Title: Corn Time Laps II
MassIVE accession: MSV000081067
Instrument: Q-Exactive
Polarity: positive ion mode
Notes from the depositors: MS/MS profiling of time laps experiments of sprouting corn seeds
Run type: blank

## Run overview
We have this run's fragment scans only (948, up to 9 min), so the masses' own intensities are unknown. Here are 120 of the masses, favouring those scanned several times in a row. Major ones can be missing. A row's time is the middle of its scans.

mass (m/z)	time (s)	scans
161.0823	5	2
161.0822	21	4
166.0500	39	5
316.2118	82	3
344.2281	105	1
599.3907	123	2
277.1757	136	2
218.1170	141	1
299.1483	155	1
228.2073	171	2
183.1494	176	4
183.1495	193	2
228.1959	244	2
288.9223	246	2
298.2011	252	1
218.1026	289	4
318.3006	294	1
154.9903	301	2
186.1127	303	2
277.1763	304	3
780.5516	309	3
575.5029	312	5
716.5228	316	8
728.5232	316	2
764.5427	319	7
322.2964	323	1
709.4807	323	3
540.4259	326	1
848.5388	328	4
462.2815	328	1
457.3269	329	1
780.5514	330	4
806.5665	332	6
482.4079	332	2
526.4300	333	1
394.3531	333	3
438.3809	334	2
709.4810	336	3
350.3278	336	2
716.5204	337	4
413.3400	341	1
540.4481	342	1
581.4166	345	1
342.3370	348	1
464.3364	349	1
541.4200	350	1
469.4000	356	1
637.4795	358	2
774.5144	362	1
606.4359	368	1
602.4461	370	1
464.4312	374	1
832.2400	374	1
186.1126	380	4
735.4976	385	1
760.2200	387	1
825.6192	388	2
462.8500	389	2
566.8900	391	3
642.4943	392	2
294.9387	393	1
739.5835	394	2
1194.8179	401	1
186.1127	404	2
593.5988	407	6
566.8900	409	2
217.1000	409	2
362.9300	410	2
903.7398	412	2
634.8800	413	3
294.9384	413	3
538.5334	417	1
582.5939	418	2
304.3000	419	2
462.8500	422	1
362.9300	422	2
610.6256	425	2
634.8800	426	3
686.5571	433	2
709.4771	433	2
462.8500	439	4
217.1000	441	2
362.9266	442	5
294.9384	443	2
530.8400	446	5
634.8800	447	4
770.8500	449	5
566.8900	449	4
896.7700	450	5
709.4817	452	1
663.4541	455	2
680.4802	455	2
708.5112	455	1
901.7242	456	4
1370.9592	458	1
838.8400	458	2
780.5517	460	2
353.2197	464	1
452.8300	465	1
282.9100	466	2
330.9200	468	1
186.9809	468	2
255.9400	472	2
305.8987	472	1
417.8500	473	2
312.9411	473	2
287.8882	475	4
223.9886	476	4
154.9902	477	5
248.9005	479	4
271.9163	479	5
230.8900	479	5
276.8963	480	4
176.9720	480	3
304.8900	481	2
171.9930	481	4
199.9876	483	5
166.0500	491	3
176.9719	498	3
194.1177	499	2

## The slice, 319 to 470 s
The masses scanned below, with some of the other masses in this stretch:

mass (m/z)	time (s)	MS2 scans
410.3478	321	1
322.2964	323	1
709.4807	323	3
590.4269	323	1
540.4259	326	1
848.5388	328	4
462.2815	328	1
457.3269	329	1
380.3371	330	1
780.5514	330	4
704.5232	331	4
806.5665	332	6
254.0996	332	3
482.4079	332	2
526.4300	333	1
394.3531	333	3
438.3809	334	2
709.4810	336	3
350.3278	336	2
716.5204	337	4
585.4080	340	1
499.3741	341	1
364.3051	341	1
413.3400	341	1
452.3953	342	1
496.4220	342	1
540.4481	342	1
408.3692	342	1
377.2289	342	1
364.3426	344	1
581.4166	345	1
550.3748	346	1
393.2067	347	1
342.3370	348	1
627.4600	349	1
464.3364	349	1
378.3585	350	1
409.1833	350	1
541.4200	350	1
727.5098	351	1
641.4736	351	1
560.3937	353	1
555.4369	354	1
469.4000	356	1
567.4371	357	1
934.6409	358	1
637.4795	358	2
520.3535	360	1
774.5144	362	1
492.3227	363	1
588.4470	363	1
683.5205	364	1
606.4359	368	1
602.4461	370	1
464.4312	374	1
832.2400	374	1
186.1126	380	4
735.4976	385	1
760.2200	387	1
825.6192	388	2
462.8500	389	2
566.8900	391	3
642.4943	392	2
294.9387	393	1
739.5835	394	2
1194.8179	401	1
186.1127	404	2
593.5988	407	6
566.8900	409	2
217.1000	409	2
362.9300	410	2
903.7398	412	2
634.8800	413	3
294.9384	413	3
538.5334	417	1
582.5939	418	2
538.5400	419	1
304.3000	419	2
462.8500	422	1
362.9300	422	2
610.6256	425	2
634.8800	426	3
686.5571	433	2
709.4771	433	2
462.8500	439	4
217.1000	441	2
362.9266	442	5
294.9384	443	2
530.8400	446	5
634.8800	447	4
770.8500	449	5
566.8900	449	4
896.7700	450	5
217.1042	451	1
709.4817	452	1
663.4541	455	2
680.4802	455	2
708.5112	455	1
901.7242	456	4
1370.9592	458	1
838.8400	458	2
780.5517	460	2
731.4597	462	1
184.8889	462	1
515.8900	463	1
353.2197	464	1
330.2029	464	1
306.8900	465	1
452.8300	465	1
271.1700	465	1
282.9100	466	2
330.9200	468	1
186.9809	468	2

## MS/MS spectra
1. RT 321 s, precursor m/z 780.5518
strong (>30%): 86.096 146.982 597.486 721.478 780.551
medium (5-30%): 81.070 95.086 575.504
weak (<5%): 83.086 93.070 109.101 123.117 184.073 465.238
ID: Assigned ions: 146.982 C2H5NaO4P+, 86.096 C5H12N+. C42H80NNaO8P+; most likely C42H80NO8P as [M+Na]+. No structure assigned. (p = 0.99) Likely class: Glycerophospholipids.

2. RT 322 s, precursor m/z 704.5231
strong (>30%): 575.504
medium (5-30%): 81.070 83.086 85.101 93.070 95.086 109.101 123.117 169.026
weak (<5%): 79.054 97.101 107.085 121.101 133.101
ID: The ion is C38H75NO8P+. (p = 1.00) Likely class: Glycerophospholipids.

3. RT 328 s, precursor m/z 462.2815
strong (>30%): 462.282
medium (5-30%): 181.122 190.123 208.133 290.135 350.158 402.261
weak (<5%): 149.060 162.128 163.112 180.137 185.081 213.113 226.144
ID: Peaks explained: 402.261 C22H37NNaO4+, 290.135 C14H21NNaO4+, 208.133 C12H18NO2+, 181.122 C11H17O2+. Tentative composition C24H41NNaO6+. (p = 0.62)

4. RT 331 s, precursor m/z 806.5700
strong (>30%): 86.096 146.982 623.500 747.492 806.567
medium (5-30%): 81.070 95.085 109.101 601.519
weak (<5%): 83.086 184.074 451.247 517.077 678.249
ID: Fragment formulas: 146.982 C2H5NaO4P+, 86.096 C5H12N+. Tentative composition C44H82NNaO8P+. (p = 0.63) Likely class: Glycerophospholipids.

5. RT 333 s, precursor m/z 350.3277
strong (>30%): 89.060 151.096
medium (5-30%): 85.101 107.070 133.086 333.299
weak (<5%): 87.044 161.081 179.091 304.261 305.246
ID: [M+NH4]+ of C19H40O4; a weak lead is 2-[2-(2-tridecoxyethoxy)ethoxy]ethanol, CCCCCCCCCCCCCOCCOCCOCCO or something close to it. (p = 0.57)

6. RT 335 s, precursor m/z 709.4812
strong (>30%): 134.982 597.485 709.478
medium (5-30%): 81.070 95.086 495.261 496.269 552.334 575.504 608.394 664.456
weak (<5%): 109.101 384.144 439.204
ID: C38H71NaO8P+; most likely C38H71O8P as [M+Na]+. No structure assigned. (p = 0.92) Likely class: Glycerophospholipids.

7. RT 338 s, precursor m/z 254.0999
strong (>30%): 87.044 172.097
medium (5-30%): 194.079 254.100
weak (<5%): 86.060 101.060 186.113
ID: Assigned ions: 172.097 C8H14NO3+, 87.044 C4H7O2+. Tentatively 2-[acetyl(2-acetyloxyethyl)amino]ethyl acetate, CC(=O)OCCN(CCOC(C)=O)C(C)=O (C10H17NO5, [M+Na]+). (p = 0.65). Likely class: Carboxylic acids and derivatives.
Candidates for C10H17NO5 [M+Na]+, with the chance of each:
- 2-[acetyl(2-acetyloxyethyl)amino]ethyl acetate, CC(=O)OCCN(CCOC(C)=O)C(C)=O (0.65)
- other (0.35)

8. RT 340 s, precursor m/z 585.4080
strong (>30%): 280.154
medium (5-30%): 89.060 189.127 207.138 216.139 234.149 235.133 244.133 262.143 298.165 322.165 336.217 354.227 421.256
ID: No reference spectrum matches. Formula: undetermined. By mass alone: 89.060 C4H9O2+.

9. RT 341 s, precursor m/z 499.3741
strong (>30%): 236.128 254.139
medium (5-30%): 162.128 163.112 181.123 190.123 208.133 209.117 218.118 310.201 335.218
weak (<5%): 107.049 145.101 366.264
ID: Assigned ions: 254.139 C13H20NO4+, 236.128 C13H18NO3+, 190.123 C12H16NO+. Tentative composition C27H51N2O6+. (p = 0.61)

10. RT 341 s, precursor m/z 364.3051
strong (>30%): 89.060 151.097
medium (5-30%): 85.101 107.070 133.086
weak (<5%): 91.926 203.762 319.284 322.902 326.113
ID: [M+NH4]+ of C19H38O5; a weak lead is 2-[2-(2-dodecoxyethoxy)ethoxy]ethyl formate, CCCCCCCCCCCCOCCOCCOCCOC=O or something close to it. (p = 0.60)

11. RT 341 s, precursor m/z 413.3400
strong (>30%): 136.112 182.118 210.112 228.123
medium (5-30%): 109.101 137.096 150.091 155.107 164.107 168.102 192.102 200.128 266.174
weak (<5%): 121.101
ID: Tentative composition C23H45N2O4+. This scan alone may not settle the call. (p = 0.59)

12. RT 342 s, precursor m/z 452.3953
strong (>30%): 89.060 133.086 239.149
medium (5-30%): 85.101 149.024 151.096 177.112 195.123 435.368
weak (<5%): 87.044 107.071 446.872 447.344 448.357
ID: Assigned ions: 435.368 C24H51O6+, 239.149 C10H23O6+, 151.096 C6H15O4+, 85.101 C6H13+. Likely CCCCCCCCCCCCCCOCCOCCOCCOCCOCCO or a close isomer (C24H50O6, [M+NH4]+). (p = 0.74) Likely class: Organooxygen compounds.

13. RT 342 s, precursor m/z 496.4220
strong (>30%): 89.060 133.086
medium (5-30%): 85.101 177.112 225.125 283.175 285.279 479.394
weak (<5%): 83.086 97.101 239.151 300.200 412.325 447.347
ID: C26H58NO7+; most likely C26H54O7 as [M+NH4]+. No structure assigned. This scan alone may not settle the call. (p = 0.78).
Candidates for C26H54O7 [M+NH4]+, with the chance of each:
- 3,6,9,12,15,18-Hexaoxadotriacontan-1-ol, CCCCCCCCCCCCCCOCCOCCOCCOCCOCCOCCO (0.25)
- CCCCCCCCCCCCC(C)OCCOCCOCCOCCOCCOCCO (in silico) (0.05)
- other (0.70)

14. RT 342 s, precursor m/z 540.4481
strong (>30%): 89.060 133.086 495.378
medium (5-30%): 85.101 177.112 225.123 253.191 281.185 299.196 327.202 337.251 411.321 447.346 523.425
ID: Assigned product ions: 327.202 C14H31O8+, 85.101 C6H13+. C28H62NO8+; most likely C28H58O8 as [M+NH4]+. No structure assigned. (p = 0.75). Likely class: Organooxygen compounds.
Candidates for C28H58O8 [M+NH4]+, with the chance of each:
- CCCCCCCCCCCCCCOCCOCCOCCOCCOCCOCCOCCO (0.54)
- other (0.46)

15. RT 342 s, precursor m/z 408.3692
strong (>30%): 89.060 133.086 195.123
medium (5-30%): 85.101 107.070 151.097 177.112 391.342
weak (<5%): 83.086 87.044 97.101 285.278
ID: [M+NH4]+ of C22H46O5; a weak lead is 2-[2-[2-(2-tetradecoxyethoxy)ethoxy]ethoxy]ethanol, CCCCCCCCCCCCCCOCCOCCOCCOCCO or something close to it. (p = 0.69) Likely class: Organooxygen compounds.

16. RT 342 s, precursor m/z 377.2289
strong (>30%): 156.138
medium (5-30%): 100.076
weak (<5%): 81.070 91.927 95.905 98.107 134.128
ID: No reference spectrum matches. Tentative formulas, best first: C17H33N2O7+, score 0.53. By mass alone: 156.138 C9H18NO+.

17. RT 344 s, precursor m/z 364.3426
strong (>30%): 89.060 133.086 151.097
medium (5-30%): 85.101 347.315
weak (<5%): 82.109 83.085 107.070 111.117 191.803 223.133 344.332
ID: Assigned ions: 347.315 C20H43O4+, 151.097 C6H15O4+, 85.101 C6H13+. [M+NH4]+ of C20H42O4; a weak lead is 2-[2-(2-tetradecoxyethoxy)ethoxy]ethanol, CCCCCCCCCCCCCCOCCOCCOCCO or something close to it. (p = 0.61) Likely class: Organooxygen compounds.

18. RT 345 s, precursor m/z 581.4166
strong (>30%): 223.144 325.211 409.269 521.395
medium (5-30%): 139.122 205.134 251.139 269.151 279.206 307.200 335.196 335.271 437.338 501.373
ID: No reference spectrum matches. Tentative formulas, best first: C32H57N2O7+, score 0.61. Precursor loses C2H4O2 to 521.395.

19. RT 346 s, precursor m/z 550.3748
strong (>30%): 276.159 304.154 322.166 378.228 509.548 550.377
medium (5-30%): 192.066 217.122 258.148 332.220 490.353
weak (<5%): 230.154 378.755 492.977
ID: Tentative composition C31H52NO7+. (p = 0.82)

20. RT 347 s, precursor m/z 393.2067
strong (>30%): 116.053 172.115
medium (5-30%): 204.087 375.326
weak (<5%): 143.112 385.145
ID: C18H37N2OS3+; most likely C18H36N2OS3 as [M+H]+. No structure assigned. (p = 0.76).
Candidates for C18H36N2OS3 [M+H]+, with the chance of each:
- CCCCN(CCCC)C(=O)SSC(=S)N(CCCC)CCCC (in silico) (0.10)
- CCCCN(CCCC)C(=S)S(=O)C(=S)N(CCCC)CCCC (in silico) (0.05)
- other (0.85)

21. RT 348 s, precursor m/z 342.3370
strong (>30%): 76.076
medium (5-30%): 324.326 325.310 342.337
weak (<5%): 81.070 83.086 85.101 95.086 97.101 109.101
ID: [M+H]+ of C21H43NO2; a weak lead is N-(2-hydroxypropyl)octadecanamide, CCCCCCCCCCCCCCCCCC(=O)NCC(C)O or something close to it. (p = 0.58) Likely class: Fatty Acyls.

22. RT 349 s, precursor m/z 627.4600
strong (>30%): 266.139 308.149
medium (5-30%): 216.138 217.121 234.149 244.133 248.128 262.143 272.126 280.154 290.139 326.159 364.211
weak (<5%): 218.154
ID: Tentative composition C37H64NaO6+. This ion alone may not settle the call. Much of the strong signal is not assigned to this ion.

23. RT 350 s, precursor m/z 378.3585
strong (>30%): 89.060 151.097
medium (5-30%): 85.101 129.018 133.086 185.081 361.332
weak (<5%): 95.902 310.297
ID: Peaks explained: 361.332 C21H45O4+, 151.097 C6H15O4+, 85.101 C6H13+. [M+NH4]+ of C21H44O4; a weak lead is 2-[2-(2-pentadecoxyethoxy)ethoxy]ethanol, CCCCCCCCCCCCCCCOCCOCCOCCO or something close to it. (p = 0.65) Likely class: Organooxygen compounds.

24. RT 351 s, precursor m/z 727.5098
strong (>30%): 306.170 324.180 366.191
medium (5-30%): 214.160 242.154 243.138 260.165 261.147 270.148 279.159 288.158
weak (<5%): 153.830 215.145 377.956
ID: Tentative composition C40H73NO8P+. The selected precursor is its M+1 isotope peak. (p = 0.51)

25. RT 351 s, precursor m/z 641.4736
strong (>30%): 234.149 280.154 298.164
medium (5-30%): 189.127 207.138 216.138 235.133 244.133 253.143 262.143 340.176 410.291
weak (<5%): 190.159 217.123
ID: Fragments: 298.164 C15H24NO5+, 280.154 C15H22NO4+, 262.143 C15H20NO3+, 234.149 C14H20NO2+. Tentative composition C35H65N2O8+. (p = 0.67)

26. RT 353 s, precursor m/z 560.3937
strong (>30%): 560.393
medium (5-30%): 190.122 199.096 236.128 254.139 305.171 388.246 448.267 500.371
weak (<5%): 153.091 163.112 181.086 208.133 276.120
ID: Tentative composition C31H55NNaO6+. This ion alone may not settle the call. (p = 0.70)

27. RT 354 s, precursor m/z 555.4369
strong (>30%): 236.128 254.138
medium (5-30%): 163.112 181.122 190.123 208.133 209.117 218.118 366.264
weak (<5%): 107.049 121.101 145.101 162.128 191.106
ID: Assigned ions: 366.264 C21H36NO4+, 254.138 C13H20NO4+, 236.128 C13H18NO3+, 208.133 C12H18NO2+, 190.123 C12H16NO+, 163.112 C11H15O+. Tentative composition C31H59N2O6+. (p = 0.57)

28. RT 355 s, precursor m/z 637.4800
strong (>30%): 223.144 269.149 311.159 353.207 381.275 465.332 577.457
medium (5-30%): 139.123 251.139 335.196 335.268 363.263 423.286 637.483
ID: C36H65N2O7+; most likely C36H64N2O7 as [M+H]+. No structure assigned. This ion alone may not settle the call. (p = 0.76)

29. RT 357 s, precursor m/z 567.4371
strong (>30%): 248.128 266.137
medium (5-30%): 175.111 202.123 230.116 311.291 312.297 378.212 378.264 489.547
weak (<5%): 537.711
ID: Fragment formulas: 378.264 C22H36NO4+, 266.137 C14H20NO4+, 248.128 C14H18NO3+, 202.123 C13H16NO+. Tentative composition C32H59N2O6+. (p = 0.66)

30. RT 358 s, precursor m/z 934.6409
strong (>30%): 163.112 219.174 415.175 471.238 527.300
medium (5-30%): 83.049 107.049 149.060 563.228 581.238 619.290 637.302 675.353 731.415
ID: Assigned ions: 527.300 C31H43O7+, 471.238 C27H35O7+, 415.175 C23H27O7+, 163.112 C11H15O+. [M+NH4]+ of C56H84O10, probably CC(C)(C)c1cc(CCC(=O)OCC(CO)(COC(=O)CCc2cc(C(C)(C)C)c(O)c(C(C)(C)C)c2)COC(=O)CCc2cc(C(C)(C)C)c(O)c(C(C)(C)C)c2)cc(C(C)(C)C)c1O. (p = 0.75).
Candidates for C56H84O10 [M+NH4]+, with the chance of each:
- CC(C)(C)c1cc(CCC(=O)OCC(CO)(COC(=O)CCc2cc(C(C)(C)C)c(O)c(C(C)(C)C)c2)COC(=O)CCc2cc(C(C)(C)C)c(O)c(C(C)(C)C)c2)cc(C(C)(C)C)c1O (0.75)
- other (0.25)

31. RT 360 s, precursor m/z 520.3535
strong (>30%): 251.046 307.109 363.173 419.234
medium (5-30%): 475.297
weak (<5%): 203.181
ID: Tentatively bis(2,4-ditert-butylphenyl) ethyl phosphate, CCOP(=O)(Oc1ccc(C(C)(C)C)cc1C(C)(C)C)Oc1ccc(C(C)(C)C)cc1C(C)(C)C (C30H47O4P, [M+NH4]+). (p = 0.65).
Candidates for C30H47O4P [M+NH4]+, with the chance of each:
- bis(2,4-ditert-butylphenyl) ethyl phosphate, CCOP(=O)(Oc1ccc(C(C)(C)C)cc1C(C)(C)C)Oc1ccc(C(C)(C)C)cc1C(C)(C)C (0.65)
- other (0.35)

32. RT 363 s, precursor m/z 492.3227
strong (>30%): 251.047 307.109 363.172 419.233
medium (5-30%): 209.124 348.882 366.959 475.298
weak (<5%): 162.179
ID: Assigned product ions: 363.172 C20H28O4P+, 307.109 C16H20O4P+, 251.047 C12H12O4P+. Tentatively bis(2,4-ditert-butylphenyl) hydrogen phosphate, CC(C)(C)c1ccc(OP(=O)(O)Oc2ccc(C(C)(C)C)cc2C(C)(C)C)c(C(C)(C)C)c1 (C28H43O4P, [M+NH4]+). (p = 0.63). Likely class: Organic phosphoric acids and derivatives.
Candidates for C28H43O4P [M+NH4]+, with the chance of each:
- bis(2,4-ditert-butylphenyl) hydrogen phosphate, CC(C)(C)c1ccc(OP(=O)(O)Oc2ccc(C(C)(C)C)cc2C(C)(C)C)c(C(C)(C)C)c1 (0.63)
- bis(2,6-ditert-butylphenyl) hydrogen phosphate, CC(C)(C)c1cccc(C(C)(C)C)c1OP(=O)(O)Oc1c(C(C)(C)C)cccc1C(C)(C)C (0.04)
- bis(3,5-ditert-butylphenyl) hydrogen phosphate, CC(C)(C)c1cc(OP(=O)(O)Oc2cc(C(C)(C)C)cc(C(C)(C)C)c2)cc(C(C)(C)C)c1 (0.03)
- other (0.30)

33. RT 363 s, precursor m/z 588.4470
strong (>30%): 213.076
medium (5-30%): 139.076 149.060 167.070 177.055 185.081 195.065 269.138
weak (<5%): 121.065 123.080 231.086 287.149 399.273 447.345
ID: C32H62NO8+; most likely C32H58O8 as [M+NH4]+. No structure assigned. (p = 0.88). Likely class: Carboxylic acids and derivatives.
Candidates for C32H58O8 [M+NH4]+, with the chance of each:
- tris(2-ethylhexyl) 2-acetyloxypropane-1,2,3-tricarboxylate, CCCCC(CC)COC(=O)CC(CC(=O)OCC(CC)CCCC)(OC(C)=O)C(=O)OCC(CC)CCCC (0.27)
- other (0.73)

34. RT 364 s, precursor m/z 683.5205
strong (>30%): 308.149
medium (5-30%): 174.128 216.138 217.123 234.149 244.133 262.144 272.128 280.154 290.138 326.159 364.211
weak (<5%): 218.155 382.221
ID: Tentative composition C38H71N2O8+. (p = 0.58)

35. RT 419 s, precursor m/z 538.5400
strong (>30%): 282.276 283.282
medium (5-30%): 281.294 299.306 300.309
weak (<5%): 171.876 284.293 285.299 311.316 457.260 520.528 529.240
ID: The ion is C34H69N2O2+. The selected precursor is its M+1 isotope peak.

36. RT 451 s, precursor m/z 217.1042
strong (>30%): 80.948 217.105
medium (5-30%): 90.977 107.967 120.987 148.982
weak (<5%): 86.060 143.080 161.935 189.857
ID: Likely inorganic or metal-containing ion. (p = 0.80)

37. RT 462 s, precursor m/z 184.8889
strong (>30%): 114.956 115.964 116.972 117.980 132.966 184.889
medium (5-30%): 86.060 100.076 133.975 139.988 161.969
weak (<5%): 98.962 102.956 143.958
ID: Likely inorganic or metal-containing ion. (p = 0.80)

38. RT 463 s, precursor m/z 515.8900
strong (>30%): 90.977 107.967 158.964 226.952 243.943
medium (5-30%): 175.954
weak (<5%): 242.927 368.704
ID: Likely inorganic or metal-containing ion. (p = 0.80)

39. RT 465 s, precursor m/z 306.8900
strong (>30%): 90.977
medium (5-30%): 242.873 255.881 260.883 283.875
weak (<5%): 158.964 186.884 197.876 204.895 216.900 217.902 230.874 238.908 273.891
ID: Likely inorganic or metal-containing ion. (p = 0.80)

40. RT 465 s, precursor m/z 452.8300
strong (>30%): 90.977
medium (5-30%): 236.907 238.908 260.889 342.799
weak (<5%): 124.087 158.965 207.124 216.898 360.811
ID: Likely inorganic or metal-containing ion. (p = 0.80)

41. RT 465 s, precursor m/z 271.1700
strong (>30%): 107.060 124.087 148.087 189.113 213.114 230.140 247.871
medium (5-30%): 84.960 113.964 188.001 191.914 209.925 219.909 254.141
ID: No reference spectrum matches. Formula: undetermined. By mass alone: 124.087 C6H10N3+, 107.060 C6H7N2+.

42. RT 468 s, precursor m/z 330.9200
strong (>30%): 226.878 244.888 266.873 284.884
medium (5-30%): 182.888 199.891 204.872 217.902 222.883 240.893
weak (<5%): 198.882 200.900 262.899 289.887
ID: Likely inorganic or metal-containing ion. (p = 0.80)

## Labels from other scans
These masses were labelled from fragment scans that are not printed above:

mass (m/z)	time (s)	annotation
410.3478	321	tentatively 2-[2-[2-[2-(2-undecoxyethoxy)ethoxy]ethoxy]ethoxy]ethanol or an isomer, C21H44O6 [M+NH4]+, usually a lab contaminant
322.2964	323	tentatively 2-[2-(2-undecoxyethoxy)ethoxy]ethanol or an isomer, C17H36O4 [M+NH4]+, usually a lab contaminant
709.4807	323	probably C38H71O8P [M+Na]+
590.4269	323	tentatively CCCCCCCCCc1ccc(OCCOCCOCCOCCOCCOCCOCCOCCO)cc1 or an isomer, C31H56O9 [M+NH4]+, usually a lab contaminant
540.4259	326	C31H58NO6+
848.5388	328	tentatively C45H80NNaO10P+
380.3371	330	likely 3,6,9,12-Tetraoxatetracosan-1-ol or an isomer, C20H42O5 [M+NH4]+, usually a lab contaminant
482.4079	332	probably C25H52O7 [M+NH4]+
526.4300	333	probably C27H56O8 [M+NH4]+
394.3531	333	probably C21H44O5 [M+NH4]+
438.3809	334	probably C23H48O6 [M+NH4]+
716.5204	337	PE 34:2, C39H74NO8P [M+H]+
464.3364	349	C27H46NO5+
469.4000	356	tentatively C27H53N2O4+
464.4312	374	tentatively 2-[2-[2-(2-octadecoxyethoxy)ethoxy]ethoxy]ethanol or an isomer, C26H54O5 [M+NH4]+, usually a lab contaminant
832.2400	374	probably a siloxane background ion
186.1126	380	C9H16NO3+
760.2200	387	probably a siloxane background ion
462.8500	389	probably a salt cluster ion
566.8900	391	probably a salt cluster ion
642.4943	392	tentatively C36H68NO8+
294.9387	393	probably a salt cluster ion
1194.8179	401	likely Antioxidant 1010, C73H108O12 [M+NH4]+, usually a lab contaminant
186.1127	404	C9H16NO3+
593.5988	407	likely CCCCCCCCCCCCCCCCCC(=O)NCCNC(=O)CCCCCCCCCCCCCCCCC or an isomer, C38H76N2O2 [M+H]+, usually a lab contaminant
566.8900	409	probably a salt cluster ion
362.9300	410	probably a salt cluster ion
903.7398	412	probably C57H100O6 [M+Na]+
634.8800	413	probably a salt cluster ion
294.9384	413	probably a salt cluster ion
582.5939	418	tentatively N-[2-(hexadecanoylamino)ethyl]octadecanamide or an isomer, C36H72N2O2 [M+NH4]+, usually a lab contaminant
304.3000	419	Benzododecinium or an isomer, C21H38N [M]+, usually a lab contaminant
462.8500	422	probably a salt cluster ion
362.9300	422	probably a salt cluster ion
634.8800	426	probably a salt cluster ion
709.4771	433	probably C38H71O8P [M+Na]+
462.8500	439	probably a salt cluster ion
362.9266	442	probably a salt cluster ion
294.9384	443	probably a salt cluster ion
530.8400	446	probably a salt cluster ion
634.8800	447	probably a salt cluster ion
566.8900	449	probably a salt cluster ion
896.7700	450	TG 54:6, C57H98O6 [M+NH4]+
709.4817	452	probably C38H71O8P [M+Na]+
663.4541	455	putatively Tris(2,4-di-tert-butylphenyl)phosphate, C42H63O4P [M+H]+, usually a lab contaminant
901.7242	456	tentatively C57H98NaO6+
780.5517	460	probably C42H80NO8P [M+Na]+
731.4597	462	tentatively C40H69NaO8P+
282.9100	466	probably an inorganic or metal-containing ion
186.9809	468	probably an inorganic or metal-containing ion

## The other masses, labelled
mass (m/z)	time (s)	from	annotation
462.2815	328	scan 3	tentatively C24H41NNaO6+
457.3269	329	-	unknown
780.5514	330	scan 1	probably C42H80NO8P [M+Na]+
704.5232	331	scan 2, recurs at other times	C38H75NO8P+ (perhaps background, or a peak's tail)
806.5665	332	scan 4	tentatively C44H82NNaO8P+
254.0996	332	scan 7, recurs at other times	tentatively 2-[acetyl(2-acetyloxyethyl)amino]ethyl acetate, C10H17NO5 [M+Na]+, usually a lab contaminant (perhaps background, or a peak's tail)
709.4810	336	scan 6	probably C38H71O8P [M+Na]+
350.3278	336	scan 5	tentatively 2-[2-(2-tridecoxyethoxy)ethoxy]ethanol or an isomer, C19H40O4 [M+NH4]+, usually a lab contaminant
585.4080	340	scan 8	unknown
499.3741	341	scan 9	tentatively C27H51N2O6+
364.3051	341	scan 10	tentatively 2-[2-(2-dodecoxyethoxy)ethoxy]ethyl formate or an isomer, C19H38O5 [M+NH4]+, usually a lab contaminant
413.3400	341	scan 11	tentatively C23H45N2O4+
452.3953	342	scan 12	likely CCCCCCCCCCCCCCOCCOCCOCCOCCOCCO or an isomer, C24H50O6 [M+NH4]+, usually a lab contaminant
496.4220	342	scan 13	probably C26H54O7 [M+NH4]+, in a PEG-type series, so probably a contaminant
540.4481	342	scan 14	probably C28H58O8 [M+NH4]+, in a PEG-type series, so probably a contaminant
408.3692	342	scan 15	tentatively 2-[2-[2-(2-tetradecoxyethoxy)ethoxy]ethoxy]ethanol or an isomer, C22H46O5 [M+NH4]+, usually a lab contaminant
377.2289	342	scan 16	unknown
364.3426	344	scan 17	tentatively 2-[2-(2-tetradecoxyethoxy)ethoxy]ethanol or an isomer, C20H42O4 [M+NH4]+, usually a lab contaminant
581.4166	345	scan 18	unknown
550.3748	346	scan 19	tentatively C31H52NO7+
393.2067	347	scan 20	probably C18H36N2OS3 [M+H]+
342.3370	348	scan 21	tentatively N-(2-hydroxypropyl)octadecanamide or an isomer, C21H43NO2 [M+H]+
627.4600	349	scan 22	tentatively C37H64NaO6+ (the spectrum may be mixed)
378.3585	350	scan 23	tentatively 2-[2-(2-pentadecoxyethoxy)ethoxy]ethanol or an isomer, C21H44O4 [M+NH4]+, usually a lab contaminant
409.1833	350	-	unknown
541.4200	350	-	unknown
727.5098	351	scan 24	perhaps an isotope peak of C40H73NO8P+
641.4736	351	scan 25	tentatively C35H65N2O8+
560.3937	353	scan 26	tentatively C31H55NNaO6+
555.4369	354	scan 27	tentatively C31H59N2O6+
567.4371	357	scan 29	tentatively C32H59N2O6+
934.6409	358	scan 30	likely CC(C)(C)c1cc(CCC(=O)OCC(CO)(COC(=O)CCc2cc(C(C)(C)C)c(O)c(C(C)(C)C)c2)COC(=O)CCc2cc(C(C)(C)C)c(O)c(C(C)(C)C)c2)cc(C(C)(C)C)c1O, C56H84O10 [M+NH4]+, usually a lab contaminant
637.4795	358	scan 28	probably C36H64N2O7 [M+H]+
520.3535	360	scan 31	tentatively bis(2,4-ditert-butylphenyl) ethyl phosphate, C30H47O4P [M+NH4]+, usually a lab contaminant
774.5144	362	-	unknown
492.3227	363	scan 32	tentatively bis(2,4-ditert-butylphenyl) hydrogen phosphate, C28H43O4P [M+NH4]+, usually a lab contaminant
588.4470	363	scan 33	probably C32H58O8 [M+NH4]+
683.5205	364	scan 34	tentatively C38H71N2O8+
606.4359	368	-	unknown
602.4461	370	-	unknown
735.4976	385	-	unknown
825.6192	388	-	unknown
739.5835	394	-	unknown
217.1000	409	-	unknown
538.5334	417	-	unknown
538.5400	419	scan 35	perhaps an isotope peak of C34H69N2O2+
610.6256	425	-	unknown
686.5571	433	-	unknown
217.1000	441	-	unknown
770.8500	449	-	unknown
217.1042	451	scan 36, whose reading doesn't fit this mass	unknown
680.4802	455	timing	probably [M+NH4]+ of the molecule that gives 663.4541 (putatively Tris(2,4-di-tert-butylphenyl)phosphate), usually a lab contaminant
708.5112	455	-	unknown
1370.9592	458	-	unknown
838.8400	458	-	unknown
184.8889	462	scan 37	probably an inorganic or metal-containing ion
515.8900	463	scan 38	probably an inorganic or metal-containing ion
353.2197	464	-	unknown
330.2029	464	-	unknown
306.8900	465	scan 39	probably an inorganic or metal-containing ion
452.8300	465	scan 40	probably an inorganic or metal-containing ion
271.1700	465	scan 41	unknown
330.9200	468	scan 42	probably an inorganic or metal-containing ion

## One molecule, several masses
- At 455 s, 2 masses probably come from one molecule, putatively Tris(2,4-di-tert-butylphenyl)phosphate (C42H63O4P), usually a lab contaminant: 663.4541 [M+H]+ and 680.4802 [M+NH4]+.